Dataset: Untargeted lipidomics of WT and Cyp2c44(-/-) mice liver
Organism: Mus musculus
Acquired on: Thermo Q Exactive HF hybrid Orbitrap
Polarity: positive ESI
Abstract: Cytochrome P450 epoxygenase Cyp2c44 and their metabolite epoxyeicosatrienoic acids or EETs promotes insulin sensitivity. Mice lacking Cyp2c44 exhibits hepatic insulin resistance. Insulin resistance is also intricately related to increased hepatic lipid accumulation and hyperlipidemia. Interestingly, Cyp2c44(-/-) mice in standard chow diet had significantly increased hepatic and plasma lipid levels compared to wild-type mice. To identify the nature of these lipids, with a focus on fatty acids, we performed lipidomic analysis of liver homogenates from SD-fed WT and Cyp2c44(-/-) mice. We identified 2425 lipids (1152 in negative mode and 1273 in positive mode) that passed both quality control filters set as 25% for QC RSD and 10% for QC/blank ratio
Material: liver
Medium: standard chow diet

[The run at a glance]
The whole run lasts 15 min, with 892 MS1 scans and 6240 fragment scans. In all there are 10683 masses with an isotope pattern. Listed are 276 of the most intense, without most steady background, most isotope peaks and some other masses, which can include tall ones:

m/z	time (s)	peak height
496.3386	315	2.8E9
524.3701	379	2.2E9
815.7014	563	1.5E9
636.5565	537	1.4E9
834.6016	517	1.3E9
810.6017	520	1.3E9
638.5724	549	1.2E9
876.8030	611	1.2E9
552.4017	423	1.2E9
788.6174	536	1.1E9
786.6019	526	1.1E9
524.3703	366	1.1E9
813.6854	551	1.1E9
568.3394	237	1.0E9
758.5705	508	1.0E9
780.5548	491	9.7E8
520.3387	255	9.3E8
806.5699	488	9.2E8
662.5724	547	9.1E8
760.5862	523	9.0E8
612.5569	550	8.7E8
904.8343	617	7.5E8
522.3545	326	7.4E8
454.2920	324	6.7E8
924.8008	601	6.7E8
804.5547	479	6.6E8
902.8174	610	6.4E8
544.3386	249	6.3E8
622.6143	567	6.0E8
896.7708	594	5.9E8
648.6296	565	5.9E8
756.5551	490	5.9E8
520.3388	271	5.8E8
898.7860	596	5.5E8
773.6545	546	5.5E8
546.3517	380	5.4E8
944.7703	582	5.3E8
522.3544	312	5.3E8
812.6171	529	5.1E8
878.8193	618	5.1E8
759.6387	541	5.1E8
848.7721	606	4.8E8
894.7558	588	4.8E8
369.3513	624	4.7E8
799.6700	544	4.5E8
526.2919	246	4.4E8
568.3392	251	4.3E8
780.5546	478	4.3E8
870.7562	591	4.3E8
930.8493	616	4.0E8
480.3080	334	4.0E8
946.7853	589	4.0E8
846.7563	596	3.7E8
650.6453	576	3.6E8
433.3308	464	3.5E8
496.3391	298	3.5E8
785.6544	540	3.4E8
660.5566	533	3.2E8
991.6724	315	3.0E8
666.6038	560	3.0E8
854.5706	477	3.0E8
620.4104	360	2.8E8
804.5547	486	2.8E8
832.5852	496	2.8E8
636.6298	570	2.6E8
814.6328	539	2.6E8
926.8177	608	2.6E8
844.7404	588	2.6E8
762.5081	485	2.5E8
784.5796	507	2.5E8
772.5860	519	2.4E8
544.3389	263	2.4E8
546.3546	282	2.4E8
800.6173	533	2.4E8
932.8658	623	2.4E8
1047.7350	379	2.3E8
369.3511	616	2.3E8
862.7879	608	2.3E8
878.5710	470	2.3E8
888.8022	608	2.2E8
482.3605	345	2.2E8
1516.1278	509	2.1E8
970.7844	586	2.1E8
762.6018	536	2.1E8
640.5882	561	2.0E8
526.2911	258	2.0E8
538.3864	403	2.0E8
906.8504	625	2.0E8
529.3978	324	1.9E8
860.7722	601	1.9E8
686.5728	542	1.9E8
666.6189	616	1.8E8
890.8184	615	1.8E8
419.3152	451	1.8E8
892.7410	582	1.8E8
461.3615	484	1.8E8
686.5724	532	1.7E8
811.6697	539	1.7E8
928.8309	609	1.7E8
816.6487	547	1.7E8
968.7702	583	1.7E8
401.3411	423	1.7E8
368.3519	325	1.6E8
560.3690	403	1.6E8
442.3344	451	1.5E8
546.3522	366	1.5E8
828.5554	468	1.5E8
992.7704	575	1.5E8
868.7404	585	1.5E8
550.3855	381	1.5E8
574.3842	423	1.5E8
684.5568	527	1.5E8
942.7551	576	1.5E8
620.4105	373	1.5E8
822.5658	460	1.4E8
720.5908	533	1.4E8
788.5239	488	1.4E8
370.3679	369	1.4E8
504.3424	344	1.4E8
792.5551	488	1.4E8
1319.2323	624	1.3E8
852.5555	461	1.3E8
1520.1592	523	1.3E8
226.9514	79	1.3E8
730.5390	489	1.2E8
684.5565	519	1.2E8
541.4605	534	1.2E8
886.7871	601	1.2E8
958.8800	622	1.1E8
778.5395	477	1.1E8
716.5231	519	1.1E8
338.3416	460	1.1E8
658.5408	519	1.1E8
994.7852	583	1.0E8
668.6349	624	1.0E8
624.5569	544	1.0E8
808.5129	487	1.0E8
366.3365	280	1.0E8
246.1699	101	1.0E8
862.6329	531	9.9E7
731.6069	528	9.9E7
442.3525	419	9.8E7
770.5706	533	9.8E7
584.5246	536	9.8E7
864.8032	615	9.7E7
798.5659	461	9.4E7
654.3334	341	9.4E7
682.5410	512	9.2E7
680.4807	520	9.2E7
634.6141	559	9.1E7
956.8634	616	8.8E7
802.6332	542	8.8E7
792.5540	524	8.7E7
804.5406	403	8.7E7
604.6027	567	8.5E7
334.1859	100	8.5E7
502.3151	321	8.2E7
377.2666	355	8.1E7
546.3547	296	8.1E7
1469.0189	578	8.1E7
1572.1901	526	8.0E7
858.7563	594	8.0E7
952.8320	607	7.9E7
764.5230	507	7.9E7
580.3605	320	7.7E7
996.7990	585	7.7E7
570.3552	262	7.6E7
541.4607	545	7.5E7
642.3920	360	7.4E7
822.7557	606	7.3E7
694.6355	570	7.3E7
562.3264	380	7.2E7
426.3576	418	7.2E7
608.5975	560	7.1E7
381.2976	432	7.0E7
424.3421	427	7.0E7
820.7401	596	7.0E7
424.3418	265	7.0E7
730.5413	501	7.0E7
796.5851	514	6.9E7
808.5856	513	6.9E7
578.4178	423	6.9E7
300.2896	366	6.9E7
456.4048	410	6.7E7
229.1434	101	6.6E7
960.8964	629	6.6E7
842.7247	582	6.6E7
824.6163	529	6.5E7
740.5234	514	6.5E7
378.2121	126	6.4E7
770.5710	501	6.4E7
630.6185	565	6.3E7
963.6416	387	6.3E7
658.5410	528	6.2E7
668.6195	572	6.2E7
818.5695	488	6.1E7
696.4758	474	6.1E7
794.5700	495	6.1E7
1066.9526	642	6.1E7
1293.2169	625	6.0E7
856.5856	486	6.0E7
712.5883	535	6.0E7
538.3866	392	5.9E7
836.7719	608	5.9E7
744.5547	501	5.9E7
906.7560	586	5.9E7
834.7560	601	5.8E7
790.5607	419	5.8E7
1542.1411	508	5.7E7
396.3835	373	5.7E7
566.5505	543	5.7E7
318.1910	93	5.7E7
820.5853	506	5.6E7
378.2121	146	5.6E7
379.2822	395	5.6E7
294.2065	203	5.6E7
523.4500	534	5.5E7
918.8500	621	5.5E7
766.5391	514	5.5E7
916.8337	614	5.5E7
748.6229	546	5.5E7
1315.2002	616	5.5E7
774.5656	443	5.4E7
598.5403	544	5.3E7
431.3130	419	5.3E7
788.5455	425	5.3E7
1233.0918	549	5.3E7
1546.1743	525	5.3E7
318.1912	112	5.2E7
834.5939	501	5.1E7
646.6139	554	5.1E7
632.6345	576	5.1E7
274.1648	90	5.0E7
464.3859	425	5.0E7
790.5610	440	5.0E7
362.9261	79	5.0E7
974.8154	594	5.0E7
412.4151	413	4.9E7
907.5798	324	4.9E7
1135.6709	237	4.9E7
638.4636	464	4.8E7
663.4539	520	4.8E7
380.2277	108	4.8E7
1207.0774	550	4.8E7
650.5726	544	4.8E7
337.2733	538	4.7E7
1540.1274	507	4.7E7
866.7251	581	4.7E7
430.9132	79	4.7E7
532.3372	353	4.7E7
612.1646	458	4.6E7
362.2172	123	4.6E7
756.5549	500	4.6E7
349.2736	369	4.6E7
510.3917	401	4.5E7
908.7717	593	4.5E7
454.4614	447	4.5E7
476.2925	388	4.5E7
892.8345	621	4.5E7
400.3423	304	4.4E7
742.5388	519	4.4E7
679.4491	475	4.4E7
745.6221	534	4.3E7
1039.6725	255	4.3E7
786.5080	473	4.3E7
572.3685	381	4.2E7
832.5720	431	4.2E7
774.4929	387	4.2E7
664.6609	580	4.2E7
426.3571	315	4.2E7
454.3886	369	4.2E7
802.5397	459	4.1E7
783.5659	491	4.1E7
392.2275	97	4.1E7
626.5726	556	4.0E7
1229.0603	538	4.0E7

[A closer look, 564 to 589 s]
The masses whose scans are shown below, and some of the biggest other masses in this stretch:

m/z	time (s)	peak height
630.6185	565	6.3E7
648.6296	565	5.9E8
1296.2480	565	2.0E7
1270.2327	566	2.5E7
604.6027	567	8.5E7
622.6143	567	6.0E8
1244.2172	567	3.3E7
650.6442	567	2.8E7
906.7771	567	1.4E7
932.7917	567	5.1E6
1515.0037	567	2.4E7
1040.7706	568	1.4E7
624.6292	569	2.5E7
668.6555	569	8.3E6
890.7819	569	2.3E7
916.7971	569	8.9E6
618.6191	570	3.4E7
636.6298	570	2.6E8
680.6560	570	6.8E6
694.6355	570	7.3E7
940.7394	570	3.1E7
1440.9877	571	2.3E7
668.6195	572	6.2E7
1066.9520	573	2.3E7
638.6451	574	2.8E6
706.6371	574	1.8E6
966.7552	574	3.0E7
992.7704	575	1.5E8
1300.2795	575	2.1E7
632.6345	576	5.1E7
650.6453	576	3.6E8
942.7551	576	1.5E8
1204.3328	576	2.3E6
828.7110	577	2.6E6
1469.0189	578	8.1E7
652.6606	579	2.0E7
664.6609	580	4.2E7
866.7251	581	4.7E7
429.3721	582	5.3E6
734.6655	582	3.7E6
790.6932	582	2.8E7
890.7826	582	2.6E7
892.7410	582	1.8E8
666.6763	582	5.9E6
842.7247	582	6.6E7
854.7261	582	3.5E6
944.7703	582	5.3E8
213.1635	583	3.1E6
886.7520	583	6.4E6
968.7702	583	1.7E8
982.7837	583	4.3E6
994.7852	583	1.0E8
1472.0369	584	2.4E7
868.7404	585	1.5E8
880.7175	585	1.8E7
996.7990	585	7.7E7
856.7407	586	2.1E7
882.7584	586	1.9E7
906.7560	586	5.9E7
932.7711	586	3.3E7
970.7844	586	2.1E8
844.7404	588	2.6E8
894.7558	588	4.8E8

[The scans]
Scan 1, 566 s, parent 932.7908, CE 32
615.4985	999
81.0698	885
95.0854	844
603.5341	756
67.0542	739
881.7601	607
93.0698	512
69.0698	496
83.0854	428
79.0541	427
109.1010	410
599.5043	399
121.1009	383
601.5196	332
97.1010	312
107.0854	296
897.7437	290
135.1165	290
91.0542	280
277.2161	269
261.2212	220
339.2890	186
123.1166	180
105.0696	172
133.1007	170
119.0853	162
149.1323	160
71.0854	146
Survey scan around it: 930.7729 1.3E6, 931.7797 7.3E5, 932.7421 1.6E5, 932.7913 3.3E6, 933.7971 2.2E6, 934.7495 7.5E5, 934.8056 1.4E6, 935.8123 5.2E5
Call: Best ion formula, uncertain: C57H106NO8+.
Peak formulas, by exact mass: 615.4985: C39H67O5+ | 603.5341: C39H71O4+ | 601.5196: C39H69O4+ | 599.5043: C39H67O4+ | 339.2890: C21H39O3+ | 277.2161: C18H29O2+ | 261.2212: C18H29O+ | 149.1323: C11H17+ | 135.1165: C10H15+ | 133.1007: C10H13+ | 119.0853: C9H11+ | 109.1010: C8H13+ | 107.0854: C8H11+ | 105.0696: C8H9+ | 97.1010: C7H13+ | 95.0854: C7H11+ | 93.0698: C7H9+ | 91.0542: C7H7+ | 83.0854: C6H11+ | 81.0698: C6H9+ | 79.0541: C6H7+ | 71.0854: C5H11+ | 69.0698: C5H9+ | 67.0542: C5H7+

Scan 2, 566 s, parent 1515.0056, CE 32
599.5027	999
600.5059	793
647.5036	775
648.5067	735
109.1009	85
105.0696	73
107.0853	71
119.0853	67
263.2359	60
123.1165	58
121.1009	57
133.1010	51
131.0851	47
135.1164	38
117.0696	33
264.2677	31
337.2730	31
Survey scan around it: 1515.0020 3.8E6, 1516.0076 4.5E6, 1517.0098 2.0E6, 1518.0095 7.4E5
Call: Best ion formula, uncertain: C85H146NO17P2+. Some main peaks are unassigned, so the spectrum may be mixed.

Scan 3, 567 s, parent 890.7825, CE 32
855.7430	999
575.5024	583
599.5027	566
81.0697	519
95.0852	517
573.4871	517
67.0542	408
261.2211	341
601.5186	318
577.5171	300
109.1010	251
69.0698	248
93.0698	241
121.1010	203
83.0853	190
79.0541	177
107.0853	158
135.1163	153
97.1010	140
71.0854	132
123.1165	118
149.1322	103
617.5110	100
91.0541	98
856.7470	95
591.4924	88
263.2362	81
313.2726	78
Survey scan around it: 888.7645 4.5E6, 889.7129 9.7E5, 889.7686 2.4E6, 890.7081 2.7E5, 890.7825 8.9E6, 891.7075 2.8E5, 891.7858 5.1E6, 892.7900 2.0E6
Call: Ion C55H104NO7+, likely [M+NH4]+ of C55H100O7; structure open.
Peak formulas, by exact mass: 855.7430: C55H99O6+ (H2O + NH3 lost) | 617.5110: C39H69O5+ | 601.5186: C39H69O4+ | 577.5171: C37H69O4+ | 575.5024: C37H67O4+ | 573.4871: C37H65O4+ | 313.2726: C19H37O3+ | 263.2362: C18H31O+ | 261.2211: C18H29O+ | 149.1322: C11H17+ | 135.1163: C10H15+ | 109.1010: C8H13+ | 107.0853: C8H11+ | 97.1010: C7H13+ | 95.0852: C7H11+ | 93.0698: C7H9+ | 91.0541: C7H7+ | 83.0853: C6H11+ | 81.0697: C6H9+ | 79.0541: C6H7+ | 71.0854: C5H11+ | 69.0698: C5H9+ | 67.0542: C5H7+

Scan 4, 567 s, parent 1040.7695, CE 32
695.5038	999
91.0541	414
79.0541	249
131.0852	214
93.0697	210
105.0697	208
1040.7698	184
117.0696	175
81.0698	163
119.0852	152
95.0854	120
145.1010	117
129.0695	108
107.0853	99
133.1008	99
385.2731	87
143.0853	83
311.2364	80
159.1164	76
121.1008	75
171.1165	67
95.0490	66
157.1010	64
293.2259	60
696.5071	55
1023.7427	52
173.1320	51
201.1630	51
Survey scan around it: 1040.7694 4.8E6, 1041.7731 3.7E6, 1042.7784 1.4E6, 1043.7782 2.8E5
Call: Best ion formula, uncertain: C69H102NO6+.
Peak formulas, by exact mass: 1040.7698: precursor | 1023.7427: C69H99O6+ (NH3 lost) | 695.5038: C47H67O4+ | 385.2731: C25H37O3+ | 311.2364: C22H31O+ | 293.2259: C22H29+ | 201.1630: C15H21+ | 173.1320: C13H17+ | 171.1165: C13H15+ | 159.1164: C12H15+ | 157.1010: C12H13+ | 145.1010: C11H13+ | 143.0853: C11H11+ | 133.1008: C10H13+ | 131.0852: C10H11+ | 129.0695: C10H9+ | 119.0852: C9H11+ | 117.0696: C9H9+ | 107.0853: C8H11+ | 105.0697: C8H9+ | 95.0854: C7H11+ | 95.0490: C6H7O+ | 93.0697: C7H9+ | 91.0541: C7H7+ | 81.0698: C6H9+ | 79.0541: C6H7+

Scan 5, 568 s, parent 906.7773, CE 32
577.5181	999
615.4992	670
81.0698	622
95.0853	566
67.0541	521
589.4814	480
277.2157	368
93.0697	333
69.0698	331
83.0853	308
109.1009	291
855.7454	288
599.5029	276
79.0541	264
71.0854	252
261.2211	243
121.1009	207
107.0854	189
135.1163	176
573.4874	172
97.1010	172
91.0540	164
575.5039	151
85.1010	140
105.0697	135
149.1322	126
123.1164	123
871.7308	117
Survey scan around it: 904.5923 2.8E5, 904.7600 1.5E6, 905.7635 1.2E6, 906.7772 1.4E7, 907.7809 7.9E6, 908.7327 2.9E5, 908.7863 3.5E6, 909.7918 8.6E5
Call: Best ion formula, uncertain: C55H104NO8+.
Peak formulas, by exact mass: 589.4814: C37H65O5+ | 577.5181: C37H69O4+ | 575.5039: C37H67O4+ | 573.4874: C37H65O4+ | 277.2157: C18H29O2+ | 261.2211: C18H29O+ | 149.1322: C11H17+ | 135.1163: C10H15+ | 109.1009: C8H13+ | 107.0854: C8H11+ | 105.0697: C8H9+ | 97.1010: C7H13+ | 95.0853: C7H11+ | 93.0697: C7H9+ | 91.0540: C7H7+ | 85.1010: C6H13+ | 83.0853: C6H11+ | 81.0698: C6H9+ | 79.0541: C6H7+ | 71.0854: C5H11+ | 69.0698: C5H9+ | 67.0541: C5H7+

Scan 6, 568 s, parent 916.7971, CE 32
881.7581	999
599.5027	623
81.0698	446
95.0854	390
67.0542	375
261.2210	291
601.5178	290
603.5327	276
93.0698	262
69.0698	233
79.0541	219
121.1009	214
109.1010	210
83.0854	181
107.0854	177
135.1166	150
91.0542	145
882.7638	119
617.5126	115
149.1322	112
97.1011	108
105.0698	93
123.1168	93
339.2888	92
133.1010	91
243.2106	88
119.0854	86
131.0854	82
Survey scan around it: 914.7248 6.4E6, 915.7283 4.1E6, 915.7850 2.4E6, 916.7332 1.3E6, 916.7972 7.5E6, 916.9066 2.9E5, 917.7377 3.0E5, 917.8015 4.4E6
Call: Best ion formula, uncertain: C57H106NO7+.
Peak formulas, by exact mass: 881.7581: C57H101O6+ (H2O + NH3 lost) | 617.5126: C39H69O5+ | 603.5327: C39H71O4+ | 601.5178: C39H69O4+ | 599.5027: C39H67O4+ | 339.2888: C21H39O3+ | 261.2210: C18H29O+ | 243.2106: C18H27+ | 149.1322: C11H17+ | 135.1166: C10H15+ | 133.1010: C10H13+ | 131.0854: C10H11+ | 119.0854: C9H11+ | 109.1010: C8H13+ | 107.0854: C8H11+ | 105.0698: C8H9+ | 97.1011: C7H13+ | 95.0854: C7H11+ | 93.0698: C7H9+ | 91.0542: C7H7+ | 83.0854: C6H11+ | 81.0698: C6H9+ | 79.0541: C6H7+ | 69.0698: C5H9+ | 67.0542: C5H7+

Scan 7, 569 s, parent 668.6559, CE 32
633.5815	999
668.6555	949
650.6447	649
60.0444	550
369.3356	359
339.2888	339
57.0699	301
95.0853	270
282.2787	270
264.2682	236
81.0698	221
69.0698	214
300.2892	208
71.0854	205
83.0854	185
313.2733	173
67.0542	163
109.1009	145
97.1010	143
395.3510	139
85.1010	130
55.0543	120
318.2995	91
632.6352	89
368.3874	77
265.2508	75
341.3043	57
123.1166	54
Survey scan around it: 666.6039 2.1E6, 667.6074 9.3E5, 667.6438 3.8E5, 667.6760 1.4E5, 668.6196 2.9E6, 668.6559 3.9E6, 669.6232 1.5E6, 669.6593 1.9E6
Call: Best ion formula, uncertain: C42H86NO4+.
Peak formulas, by exact mass: 668.6555: precursor | 650.6447: C42H84NO3+ (H2O lost) | 632.6352: C42H82NO2+ (2 H2O lost) | 369.3356: C23H45O3+ | 368.3874: C24H50NO+ | 341.3043: C21H41O3+ | 339.2888: C21H39O3+ | 318.2995: C18H40NO3+ | 313.2733: C19H37O3+ | 300.2892: C18H38NO2+ | 282.2787: C18H36NO+ | 265.2508: C18H33O+ | 264.2682: C18H34N+ | 109.1009: C8H13+ | 97.1010: C7H13+ | 95.0853: C7H11+ | 85.1010: C6H13+ | 83.0854: C6H11+ | 81.0698: C6H9+ | 71.0854: C5H11+ | 69.0698: C5H9+ | 67.0542: C5H7+ | 60.0444: C2H6NO+ | 57.0699: C4H9+ | 55.0543: C4H7+

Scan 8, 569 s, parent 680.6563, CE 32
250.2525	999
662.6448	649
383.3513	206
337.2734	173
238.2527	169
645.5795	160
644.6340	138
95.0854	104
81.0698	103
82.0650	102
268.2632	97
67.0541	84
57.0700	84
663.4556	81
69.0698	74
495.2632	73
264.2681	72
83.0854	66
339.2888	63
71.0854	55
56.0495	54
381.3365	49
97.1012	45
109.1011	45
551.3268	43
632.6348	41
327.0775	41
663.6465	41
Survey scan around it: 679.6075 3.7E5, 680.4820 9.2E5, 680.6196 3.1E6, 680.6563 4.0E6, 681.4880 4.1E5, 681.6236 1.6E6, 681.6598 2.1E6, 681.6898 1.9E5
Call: Ion C43H86NO4+, likely [M+H]+ of C43H85NO4; structure open. The spectrum may be mixed.
Peak formulas, by exact mass: 662.6448: C43H84NO3+ (H2O lost) | 644.6340: C43H82NO2+ (2 H2O lost) | 632.6348: C42H82NO2+ (CH4O2 lost) | 383.3513: C24H47O3+ | 381.3365: C24H45O3+ | 339.2888: C21H39O3+ | 337.2734: C21H37O3+ | 268.2632: C17H34NO+ | 264.2681: C18H34N+ | 250.2525: C17H32N+ | 238.2527: C16H32N+ | 109.1011: C8H13+ | 97.1012: C7H13+ | 95.0854: C7H11+ | 83.0854: C6H11+ | 82.0650: C5H8N+ | 81.0698: C6H9+ | 71.0854: C5H11+ | 69.0698: C5H9+ | 67.0541: C5H7+ | 57.0700: C4H9+ | 56.0495: C3H6N+

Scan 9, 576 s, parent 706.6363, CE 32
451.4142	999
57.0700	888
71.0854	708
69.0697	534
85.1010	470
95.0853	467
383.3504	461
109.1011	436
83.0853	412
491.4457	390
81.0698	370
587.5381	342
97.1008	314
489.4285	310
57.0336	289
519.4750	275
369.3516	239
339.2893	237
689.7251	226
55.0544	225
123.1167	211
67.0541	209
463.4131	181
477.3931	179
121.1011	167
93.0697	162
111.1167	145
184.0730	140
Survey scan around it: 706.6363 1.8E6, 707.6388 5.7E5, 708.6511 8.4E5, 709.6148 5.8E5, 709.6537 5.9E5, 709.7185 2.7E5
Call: Best ion formula, uncertain: C44H84NO5+. Another ion of the same compound would help confirm this.
Peak formulas, by exact mass: 587.5381: C39H71O3+ | 519.4750: C34H63O3+ | 491.4457: C32H59O3+ | 489.4285: C32H57O3+ | 477.3931: C30H53O4+ | 463.4131: C30H55O3+ | 451.4142: C29H55O3+ | 383.3504: C24H47O3+ | 369.3516: C27H45+ | 339.2893: C21H39O3+ | 111.1167: C8H15+ | 109.1011: C8H13+ | 97.1008: C7H13+ | 95.0853: C7H11+ | 93.0697: C7H9+ | 85.1010: C6H13+ | 83.0853: C6H11+ | 81.0698: C6H9+ | 71.0854: C5H11+ | 69.0697: C5H9+ | 67.0541: C5H7+ | 57.0700: C4H9+ | 57.0336: C3H5O+ | 55.0544: C4H7+

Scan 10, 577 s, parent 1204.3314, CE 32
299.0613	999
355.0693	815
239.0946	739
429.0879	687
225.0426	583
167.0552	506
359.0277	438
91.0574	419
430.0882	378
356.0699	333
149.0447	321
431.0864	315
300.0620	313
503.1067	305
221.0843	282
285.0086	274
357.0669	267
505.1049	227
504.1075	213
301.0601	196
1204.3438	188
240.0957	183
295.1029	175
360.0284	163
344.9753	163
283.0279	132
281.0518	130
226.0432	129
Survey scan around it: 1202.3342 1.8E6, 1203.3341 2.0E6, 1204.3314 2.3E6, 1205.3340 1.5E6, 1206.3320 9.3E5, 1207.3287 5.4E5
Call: No annotation.

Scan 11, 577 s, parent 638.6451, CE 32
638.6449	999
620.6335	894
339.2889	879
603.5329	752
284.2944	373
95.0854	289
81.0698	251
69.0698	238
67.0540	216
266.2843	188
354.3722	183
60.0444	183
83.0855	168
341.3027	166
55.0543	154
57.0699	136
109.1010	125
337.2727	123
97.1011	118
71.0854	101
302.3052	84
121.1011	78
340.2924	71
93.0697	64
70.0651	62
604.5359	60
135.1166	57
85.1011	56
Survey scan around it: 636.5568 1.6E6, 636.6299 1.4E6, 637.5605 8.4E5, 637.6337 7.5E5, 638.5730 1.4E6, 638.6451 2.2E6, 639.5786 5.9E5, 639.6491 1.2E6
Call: Tentatively the lipid Cer 41:0;O2 (C41H83NO3, [M+H]+).
Peak formulas, by exact mass: 638.6449: precursor | 620.6335: C41H82NO2+ (H2O lost) | 354.3722: C23H48NO+ | 341.3027: C21H41O3+ | 339.2889: C21H39O3+ | 302.3052: C18H40NO2+ | 284.2944: C18H38NO+ | 266.2843: C18H36N+ | 135.1166: C10H15+ | 109.1010: C8H13+ | 97.1011: C7H13+ | 95.0854: C7H11+ | 93.0697: C7H9+ | 85.1011: C6H13+ | 83.0855: C6H11+ | 81.0698: C6H9+ | 71.0854: C5H11+ | 70.0651: C4H8N+ | 69.0698: C5H9+ | 67.0540: C5H7+ | 60.0444: C2H6NO+ | 57.0699: C4H9+ | 55.0543: C4H7+

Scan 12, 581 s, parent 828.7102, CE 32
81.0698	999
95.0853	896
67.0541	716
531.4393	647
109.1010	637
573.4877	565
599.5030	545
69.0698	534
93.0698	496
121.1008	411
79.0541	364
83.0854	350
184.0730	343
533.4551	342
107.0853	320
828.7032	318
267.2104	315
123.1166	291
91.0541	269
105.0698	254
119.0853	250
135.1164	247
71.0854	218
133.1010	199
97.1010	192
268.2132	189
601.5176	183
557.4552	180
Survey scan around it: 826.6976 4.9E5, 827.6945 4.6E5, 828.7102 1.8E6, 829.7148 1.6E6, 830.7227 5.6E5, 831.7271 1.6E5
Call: [M+NH4]+ of TG 49:5, C52H90O6 (rule-based lipid annotation).
Peak formulas, by exact mass: 828.7032: precursor | 601.5176: C39H69O4+ | 599.5030: C39H67O4+ | 573.4877: C37H65O4+ | 557.4552: C36H61O4+ | 533.4551: C34H61O4+ | 531.4393: C34H59O4+ | 267.2104: C20H27+ | 135.1164: C10H15+ | 133.1010: C10H13+ | 119.0853: C9H11+ | 109.1010: C8H13+ | 107.0853: C8H11+ | 105.0698: C8H9+ | 97.1010: C7H13+ | 95.0853: C7H11+ | 93.0698: C7H9+ | 91.0541: C7H7+ | 83.0854: C6H11+ | 81.0698: C6H9+ | 79.0541: C6H7+ | 71.0854: C5H11+ | 69.0698: C5H9+ | 67.0541: C5H7+

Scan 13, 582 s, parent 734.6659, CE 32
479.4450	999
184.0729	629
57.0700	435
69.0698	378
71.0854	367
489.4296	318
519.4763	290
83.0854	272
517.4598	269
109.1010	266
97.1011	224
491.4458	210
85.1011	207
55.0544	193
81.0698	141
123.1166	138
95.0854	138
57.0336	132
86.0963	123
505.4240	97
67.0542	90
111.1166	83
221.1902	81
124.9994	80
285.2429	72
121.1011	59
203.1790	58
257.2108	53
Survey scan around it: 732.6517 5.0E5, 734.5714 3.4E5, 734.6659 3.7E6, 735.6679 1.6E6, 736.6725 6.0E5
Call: Small ions: 111.1166 C8H15+, 109.1010 C8H13+, 97.1011 C7H13+, 95.0854 C7H11+, 86.0963 C5H12N+, 85.1011 C6H13+, 83.0854 C6H11+, 81.0698 C6H9+, 71.0854 C5H11+, 69.0698 C5H9+, 67.0542 C5H7+, 57.0700 C4H9+, 57.0336 C3H5O+, 55.0544 C4H7+.

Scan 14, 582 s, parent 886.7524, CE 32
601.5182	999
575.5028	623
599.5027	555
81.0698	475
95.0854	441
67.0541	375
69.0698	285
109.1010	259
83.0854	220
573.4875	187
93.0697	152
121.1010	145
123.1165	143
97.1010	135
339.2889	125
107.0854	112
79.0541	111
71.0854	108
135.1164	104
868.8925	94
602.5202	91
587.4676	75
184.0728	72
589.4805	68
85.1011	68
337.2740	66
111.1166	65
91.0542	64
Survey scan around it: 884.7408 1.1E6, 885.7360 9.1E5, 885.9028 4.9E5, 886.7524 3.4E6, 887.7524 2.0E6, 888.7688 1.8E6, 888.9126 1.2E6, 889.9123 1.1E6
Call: Ion C55H100NO7+, likely [M+NH4]+ of C55H96O7; structure open.
Peak formulas, by exact mass: 601.5182: C39H69O4+ | 599.5027: C39H67O4+ | 589.4805: C37H65O5+ | 587.4676: C37H63O5+ | 575.5028: C37H67O4+ | 573.4875: C37H65O4+ | 339.2889: C21H39O3+ | 337.2740: C21H37O3+ | 135.1164: C10H15+ | 111.1166: C8H15+ | 109.1010: C8H13+ | 107.0854: C8H11+ | 97.1010: C7H13+ | 95.0854: C7H11+ | 93.0697: C7H9+ | 91.0542: C7H7+ | 85.1011: C6H13+ | 83.0854: C6H11+ | 81.0698: C6H9+ | 79.0541: C6H7+ | 71.0854: C5H11+ | 69.0698: C5H9+ | 67.0541: C5H7+

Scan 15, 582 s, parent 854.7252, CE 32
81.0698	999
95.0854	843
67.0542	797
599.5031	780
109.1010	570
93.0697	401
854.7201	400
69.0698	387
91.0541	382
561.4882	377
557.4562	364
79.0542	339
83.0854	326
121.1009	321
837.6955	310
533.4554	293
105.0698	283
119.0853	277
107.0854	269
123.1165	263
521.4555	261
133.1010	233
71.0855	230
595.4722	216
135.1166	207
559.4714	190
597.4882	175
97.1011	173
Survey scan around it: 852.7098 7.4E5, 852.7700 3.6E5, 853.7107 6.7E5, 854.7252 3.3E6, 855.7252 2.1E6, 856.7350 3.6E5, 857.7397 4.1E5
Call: Level 3: TG 51:6 | C54H92O6 | [M+NH4]+. Only the total of carbons and double bonds is known.
Peak formulas, by exact mass: 854.7201: precursor | 837.6955: C54H93O6+ (NH3 lost) | 599.5031: C39H67O4+ | 597.4882: C39H65O4+ | 595.4722: C39H63O4+ | 561.4882: C36H65O4+ | 559.4714: C36H63O4+ | 557.4562: C36H61O4+ | 533.4554: C34H61O4+ | 521.4555: C33H61O4+ | 135.1166: C10H15+ | 133.1010: C10H13+ | 119.0853: C9H11+ | 109.1010: C8H13+ | 107.0854: C8H11+ | 105.0698: C8H9+ | 97.1011: C7H13+ | 95.0854: C7H11+ | 93.0697: C7H9+ | 91.0541: C7H7+ | 83.0854: C6H11+ | 81.0698: C6H9+ | 79.0542: C6H7+ | 71.0855: C5H11+ | 69.0698: C5H9+ | 67.0542: C5H7+

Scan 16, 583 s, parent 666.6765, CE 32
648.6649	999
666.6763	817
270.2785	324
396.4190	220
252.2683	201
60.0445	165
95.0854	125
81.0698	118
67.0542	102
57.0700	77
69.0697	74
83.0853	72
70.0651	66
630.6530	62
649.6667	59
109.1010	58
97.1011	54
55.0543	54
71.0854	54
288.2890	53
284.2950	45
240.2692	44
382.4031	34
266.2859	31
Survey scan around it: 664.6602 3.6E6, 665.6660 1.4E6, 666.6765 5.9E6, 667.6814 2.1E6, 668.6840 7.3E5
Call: Ion C43H88NO3+, likely [M+H]+ of C43H87NO3; structure open.
Peak formulas, by exact mass: 666.6763: precursor | 648.6649: C43H86NO2+ (H2O lost) | 630.6530: C43H84NO+ (2 H2O lost) | 396.4190: C26H54NO+ | 288.2890: C17H38NO2+ | 284.2950: C18H38NO+ | 270.2785: C17H36NO+ | 252.2683: C17H34N+ | 240.2692: C16H34N+ | 109.1010: C8H13+ | 97.1011: C7H13+ | 95.0854: C7H11+ | 83.0853: C6H11+ | 81.0698: C6H9+ | 71.0854: C5H11+ | 70.0651: C4H8N+ | 69.0697: C5H9+ | 67.0542: C5H7+ | 60.0445: C2H6NO+ | 57.0700: C4H9+ | 55.0543: C4H7+

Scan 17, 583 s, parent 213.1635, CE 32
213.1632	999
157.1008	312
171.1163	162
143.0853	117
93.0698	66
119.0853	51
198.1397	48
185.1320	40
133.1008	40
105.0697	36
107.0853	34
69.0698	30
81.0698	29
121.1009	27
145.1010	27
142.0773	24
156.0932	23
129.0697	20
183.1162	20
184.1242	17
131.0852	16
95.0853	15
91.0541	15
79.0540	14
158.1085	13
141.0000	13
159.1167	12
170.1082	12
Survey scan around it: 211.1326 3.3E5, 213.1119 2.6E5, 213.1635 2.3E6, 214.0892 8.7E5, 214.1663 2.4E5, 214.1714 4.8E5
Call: The ion is C16H21+. A better scan would help confirm this.
Peak formulas, by exact mass: 213.1632: precursor | 198.1397: C15H18+• | 185.1320: C14H17+ (C2H4 lost) | 183.1162: C14H15+ (C2H6 lost) | 171.1163: C13H15+ (C3H6 lost) | 157.1008: C12H13+ (C4H8 lost) | 145.1010: C11H13+ (C5H8 lost) | 143.0853: C11H11+ (C5H10 lost) | 133.1008: C10H13+ (C6H8 lost) | 131.0852: C10H11+ (C6H10 lost) | 129.0697: C10H9+ (C6H12 lost) | 119.0853: C9H11+ (C7H10 lost) | 107.0853: C8H11+ | 105.0697: C8H9+ | 95.0853: C7H11+ | 93.0698: C7H9+ | 91.0541: C7H7+ | 81.0698: C6H9+ | 79.0540: C6H7+ | 69.0698: C5H9+

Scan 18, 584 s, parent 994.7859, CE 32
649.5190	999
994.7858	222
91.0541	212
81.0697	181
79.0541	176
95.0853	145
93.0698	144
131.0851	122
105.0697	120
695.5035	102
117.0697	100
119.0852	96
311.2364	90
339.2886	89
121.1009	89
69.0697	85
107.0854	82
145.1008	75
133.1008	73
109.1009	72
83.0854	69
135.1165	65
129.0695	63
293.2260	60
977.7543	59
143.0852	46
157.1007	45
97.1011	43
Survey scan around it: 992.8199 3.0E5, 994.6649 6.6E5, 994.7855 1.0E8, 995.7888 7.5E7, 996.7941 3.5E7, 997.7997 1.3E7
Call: Lipid: TG 62:13 (C65H100O6, [M+NH4]+). Sum composition; the individual chains are not resolved.
Peak formulas, by exact mass: 994.7858: precursor | 977.7543: C65H101O6+ (NH3 lost) | 695.5035: C47H67O4+ | 649.5190: C43H69O4+ | 339.2886: C21H39O3+ | 311.2364: C22H31O+ | 293.2260: C22H29+ | 157.1007: C12H13+ | 145.1008: C11H13+ | 143.0852: C11H11+ | 135.1165: C10H15+ | 133.1008: C10H13+ | 131.0851: C10H11+ | 129.0695: C10H9+ | 119.0852: C9H11+ | 117.0697: C9H9+ | 109.1009: C8H13+ | 107.0854: C8H11+ | 105.0697: C8H9+ | 97.1011: C7H13+ | 95.0853: C7H11+ | 93.0698: C7H9+ | 91.0541: C7H7+ | 83.0854: C6H11+ | 81.0697: C6H9+ | 79.0541: C6H7+ | 69.0697: C5H9+

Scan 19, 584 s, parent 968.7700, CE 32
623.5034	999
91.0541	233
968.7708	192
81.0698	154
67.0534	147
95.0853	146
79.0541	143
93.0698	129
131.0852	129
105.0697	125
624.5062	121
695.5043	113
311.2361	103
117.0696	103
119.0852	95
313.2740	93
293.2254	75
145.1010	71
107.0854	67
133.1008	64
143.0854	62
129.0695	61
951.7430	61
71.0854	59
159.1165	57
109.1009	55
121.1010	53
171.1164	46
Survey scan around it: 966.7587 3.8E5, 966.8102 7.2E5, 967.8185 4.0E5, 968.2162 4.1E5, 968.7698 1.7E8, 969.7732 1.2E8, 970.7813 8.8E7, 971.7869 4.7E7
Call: [M+NH4]+ of TG 60:12, C63H98O6 (rule-based lipid annotation).
Peak formulas, by exact mass: 968.7708: precursor | 951.7430: C63H99O6+ (NH3 lost) | 695.5043: C47H67O4+ | 623.5034: C41H67O4+ | 313.2740: C19H37O3+ | 311.2361: C22H31O+ | 293.2254: C22H29+ | 171.1164: C13H15+ | 159.1165: C12H15+ | 145.1010: C11H13+ | 143.0854: C11H11+ | 133.1008: C10H13+ | 131.0852: C10H11+ | 129.0695: C10H9+ | 119.0852: C9H11+ | 117.0696: C9H9+ | 109.1009: C8H13+ | 107.0854: C8H11+ | 105.0697: C8H9+ | 95.0853: C7H11+ | 93.0698: C7H9+ | 91.0541: C7H7+ | 81.0698: C6H9+ | 79.0541: C6H7+ | 71.0854: C5H11+ | 67.0534: C5H7+

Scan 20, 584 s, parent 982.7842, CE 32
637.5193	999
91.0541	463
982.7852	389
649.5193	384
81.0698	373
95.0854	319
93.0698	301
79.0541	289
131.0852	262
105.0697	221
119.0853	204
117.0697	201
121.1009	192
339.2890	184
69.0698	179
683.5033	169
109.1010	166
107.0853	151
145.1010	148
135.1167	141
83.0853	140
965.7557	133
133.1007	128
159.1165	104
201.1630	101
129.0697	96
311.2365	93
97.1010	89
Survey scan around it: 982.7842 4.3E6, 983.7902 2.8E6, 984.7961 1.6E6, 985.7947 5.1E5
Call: Level 3: TG 61:12 | C64H100O6 | [M+NH4]+. Sum composition; the individual chains are not resolved.
Peak formulas, by exact mass: 982.7852: precursor | 965.7557: C64H101O6+ (NH3 lost) | 683.5033: C46H67O4+ | 649.5193: C43H69O4+ | 637.5193: C42H69O4+ | 339.2890: C21H39O3+ | 311.2365: C22H31O+ | 201.1630: C15H21+ | 159.1165: C12H15+ | 145.1010: C11H13+ | 135.1167: C10H15+ | 133.1007: C10H13+ | 131.0852: C10H11+ | 129.0697: C10H9+ | 119.0853: C9H11+ | 117.0697: C9H9+ | 109.1010: C8H13+ | 107.0853: C8H11+ | 105.0697: C8H9+ | 97.1010: C7H13+ | 95.0854: C7H11+ | 93.0698: C7H9+ | 91.0541: C7H7+ | 83.0853: C6H11+ | 81.0698: C6H9+ | 79.0541: C6H7+ | 69.0698: C5H9+

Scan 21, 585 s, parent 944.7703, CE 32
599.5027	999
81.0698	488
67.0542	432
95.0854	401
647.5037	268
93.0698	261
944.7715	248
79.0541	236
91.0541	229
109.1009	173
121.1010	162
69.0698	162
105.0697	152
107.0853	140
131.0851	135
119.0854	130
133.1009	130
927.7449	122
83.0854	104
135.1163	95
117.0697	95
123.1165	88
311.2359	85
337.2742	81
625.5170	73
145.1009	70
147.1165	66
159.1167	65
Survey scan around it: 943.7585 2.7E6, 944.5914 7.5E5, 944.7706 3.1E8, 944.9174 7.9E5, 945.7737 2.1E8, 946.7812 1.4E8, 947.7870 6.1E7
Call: [M+NH4]+ of TG 58:10, C61H98O6 (rule-based lipid annotation). Only the total of carbons and double bonds is known.
Peak formulas, by exact mass: 944.7715: precursor | 927.7449: C61H99O6+ (NH3 lost) | 647.5037: C43H67O4+ | 625.5170: C41H69O4+ | 599.5027: C39H67O4+ | 337.2742: C21H37O3+ | 311.2359: C22H31O+ | 159.1167: C12H15+ | 147.1165: C11H15+ | 145.1009: C11H13+ | 135.1163: C10H15+ | 133.1009: C10H13+ | 131.0851: C10H11+ | 119.0854: C9H11+ | 117.0697: C9H9+ | 109.1009: C8H13+ | 107.0853: C8H11+ | 105.0697: C8H9+ | 95.0854: C7H11+ | 93.0698: C7H9+ | 91.0541: C7H7+ | 83.0854: C6H11+ | 81.0698: C6H9+ | 79.0541: C6H7+ | 69.0698: C5H9+ | 67.0542: C5H7+

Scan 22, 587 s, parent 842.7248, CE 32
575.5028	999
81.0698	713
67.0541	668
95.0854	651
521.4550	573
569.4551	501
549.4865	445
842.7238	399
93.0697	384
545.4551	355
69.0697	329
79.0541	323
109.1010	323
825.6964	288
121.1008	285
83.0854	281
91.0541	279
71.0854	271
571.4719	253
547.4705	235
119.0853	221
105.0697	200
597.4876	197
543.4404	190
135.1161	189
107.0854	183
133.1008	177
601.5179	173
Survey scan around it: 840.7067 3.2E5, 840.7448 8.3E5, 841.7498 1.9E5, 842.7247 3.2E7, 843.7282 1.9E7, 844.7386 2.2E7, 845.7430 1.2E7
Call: Lipid: TG 50:5 (C53H92O6, [M+NH4]+). Sum composition; the individual chains are not resolved.
Peak formulas, by exact mass: 842.7238: precursor | 825.6964: C53H93O6+ (NH3 lost) | 601.5179: C39H69O4+ | 597.4876: C39H65O4+ | 575.5028: C37H67O4+ | 571.4719: C37H63O4+ | 569.4551: C37H61O4+ | 549.4865: C35H65O4+ | 547.4705: C35H63O4+ | 545.4551: C35H61O4+ | 543.4404: C35H59O4+ | 521.4550: C33H61O4+ | 135.1161: C10H15+ | 133.1008: C10H13+ | 119.0853: C9H11+ | 109.1010: C8H13+ | 107.0854: C8H11+ | 105.0697: C8H9+ | 95.0854: C7H11+ | 93.0697: C7H9+ | 91.0541: C7H7+ | 83.0854: C6H11+ | 81.0698: C6H9+ | 79.0541: C6H7+ | 71.0854: C5H11+ | 69.0697: C5H9+ | 67.0541: C5H7+

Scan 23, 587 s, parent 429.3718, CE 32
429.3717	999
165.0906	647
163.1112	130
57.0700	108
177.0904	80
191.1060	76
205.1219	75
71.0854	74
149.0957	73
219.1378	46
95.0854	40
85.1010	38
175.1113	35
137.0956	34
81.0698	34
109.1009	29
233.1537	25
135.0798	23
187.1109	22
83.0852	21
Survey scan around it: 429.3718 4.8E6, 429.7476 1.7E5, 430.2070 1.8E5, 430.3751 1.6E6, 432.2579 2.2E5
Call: The ion is C29H49O2+.
Peak formulas, by exact mass: 429.3717: precursor | 219.1378: C14H19O2+ | 205.1219: C13H17O2+ | 191.1060: C12H15O2+ | 177.0904: C11H13O2+ | 175.1113: C12H15O+ | 165.0906: C10H13O2+ | 163.1112: C11H15O+ | 149.0957: C10H13O+ | 137.0956: C9H13O+ | 109.1009: C8H13+ | 95.0854: C7H11+ | 85.1010: C6H13+ | 81.0698: C6H9+ | 71.0854: C5H11+ | 57.0700: C4H9+

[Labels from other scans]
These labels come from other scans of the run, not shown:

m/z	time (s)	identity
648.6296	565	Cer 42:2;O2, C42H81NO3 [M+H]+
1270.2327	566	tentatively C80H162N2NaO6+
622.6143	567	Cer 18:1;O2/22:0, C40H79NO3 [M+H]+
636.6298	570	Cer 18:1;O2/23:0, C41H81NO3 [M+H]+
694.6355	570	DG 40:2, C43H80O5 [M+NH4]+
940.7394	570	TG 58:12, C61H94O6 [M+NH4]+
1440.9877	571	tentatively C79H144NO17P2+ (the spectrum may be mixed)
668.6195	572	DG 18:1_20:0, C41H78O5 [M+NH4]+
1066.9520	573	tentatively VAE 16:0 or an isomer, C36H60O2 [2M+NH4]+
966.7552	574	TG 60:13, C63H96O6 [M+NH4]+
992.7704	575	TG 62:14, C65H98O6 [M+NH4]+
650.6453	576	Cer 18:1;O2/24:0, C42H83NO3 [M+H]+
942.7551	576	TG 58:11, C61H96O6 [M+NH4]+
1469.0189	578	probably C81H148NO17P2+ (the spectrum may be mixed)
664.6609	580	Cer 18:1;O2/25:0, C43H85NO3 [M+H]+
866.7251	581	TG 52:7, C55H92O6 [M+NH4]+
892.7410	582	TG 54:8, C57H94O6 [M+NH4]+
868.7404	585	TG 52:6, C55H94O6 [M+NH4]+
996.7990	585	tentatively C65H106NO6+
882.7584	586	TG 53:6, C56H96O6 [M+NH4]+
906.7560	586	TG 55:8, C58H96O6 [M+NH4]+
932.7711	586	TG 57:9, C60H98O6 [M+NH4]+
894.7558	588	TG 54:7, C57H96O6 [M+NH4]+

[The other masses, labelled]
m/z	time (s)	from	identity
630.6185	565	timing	probably [M+H-H2O]+ of the molecule that gives 648.6296 (Cer 42:2;O2)
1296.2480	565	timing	probably [2M+H]+ of the molecule that gives 648.6296 (Cer 42:2;O2)
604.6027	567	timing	probably [M+H-H2O]+ of the molecule that gives 622.6143 (Cer 18:1;O2/22:0)
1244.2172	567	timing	probably [2M+H]+ of the molecule that gives 622.6143 (Cer 18:1;O2/22:0)
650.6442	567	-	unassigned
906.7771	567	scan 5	tentatively C55H104NO8+
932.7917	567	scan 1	tentatively C57H106NO8+
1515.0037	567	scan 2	tentatively C85H146NO17P2+ (the spectrum may be mixed)
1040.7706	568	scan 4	tentatively C69H102NO6+
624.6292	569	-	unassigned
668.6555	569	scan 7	tentatively C42H86NO4+
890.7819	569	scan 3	probably C55H100O7 [M+NH4]+
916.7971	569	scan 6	tentatively C57H106NO7+
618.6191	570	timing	probably [M+H-H2O]+ of the molecule that gives 636.6298 (Cer 18:1;O2/23:0)
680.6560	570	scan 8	probably C43H85NO4 [M+H]+ (the spectrum may be mixed)
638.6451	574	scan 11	tentatively Cer 41:0;O2, C41H83NO3 [M+H]+
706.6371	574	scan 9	tentatively C44H84NO5+
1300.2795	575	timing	probably [2M+H]+ of the molecule that gives 650.6453 (Cer 18:1;O2/24:0)
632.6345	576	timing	probably [M+H-H2O]+ of the molecule that gives 650.6453 (Cer 18:1;O2/24:0)
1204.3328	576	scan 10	unassigned
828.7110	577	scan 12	TG 49:5, C52H90O6 [M+NH4]+
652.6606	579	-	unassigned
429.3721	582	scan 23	C29H49O2+
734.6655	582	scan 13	unassigned
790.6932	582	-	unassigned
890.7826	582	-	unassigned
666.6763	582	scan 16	probably C43H87NO3 [M+H]+
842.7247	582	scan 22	TG 50:5, C53H92O6 [M+NH4]+
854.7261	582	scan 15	TG 51:6, C54H92O6 [M+NH4]+
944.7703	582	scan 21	TG 58:10, C61H98O6 [M+NH4]+
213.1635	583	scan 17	probably C16H21+
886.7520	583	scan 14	probably C55H96O7 [M+NH4]+
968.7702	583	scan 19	TG 60:12, C63H98O6 [M+NH4]+
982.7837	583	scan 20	TG 61:12, C64H100O6 [M+NH4]+
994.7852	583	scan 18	TG 62:13, C65H100O6 [M+NH4]+
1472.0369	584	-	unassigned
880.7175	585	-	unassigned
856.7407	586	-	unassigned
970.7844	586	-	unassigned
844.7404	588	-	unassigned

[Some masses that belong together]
- At 565 s, 3 masses probably come from one molecule, Cer 42:2;O2 (C42H81NO3): 648.6296 [M+H]+, 630.6185 [M+H-H2O]+ and 1296.2480 [2M+H]+.
- At 567 s, 3 masses probably come from one molecule, Cer 18:1;O2/22:0 (C40H79NO3): 622.6143 [M+H]+, 604.6027 [M+H-H2O]+ and 1244.2172 [2M+H]+.
- At 570 s, 2 masses probably come from one molecule, Cer 18:1;O2/23:0 (C41H81NO3): 636.6298 [M+H]+ and 618.6191 [M+H-H2O]+.
- At 576 s, 3 masses probably come from one molecule, Cer 18:1;O2/24:0 (C42H83NO3): 650.6453 [M+H]+, 632.6345 [M+H-H2O]+ and 1300.2795 [2M+H]+.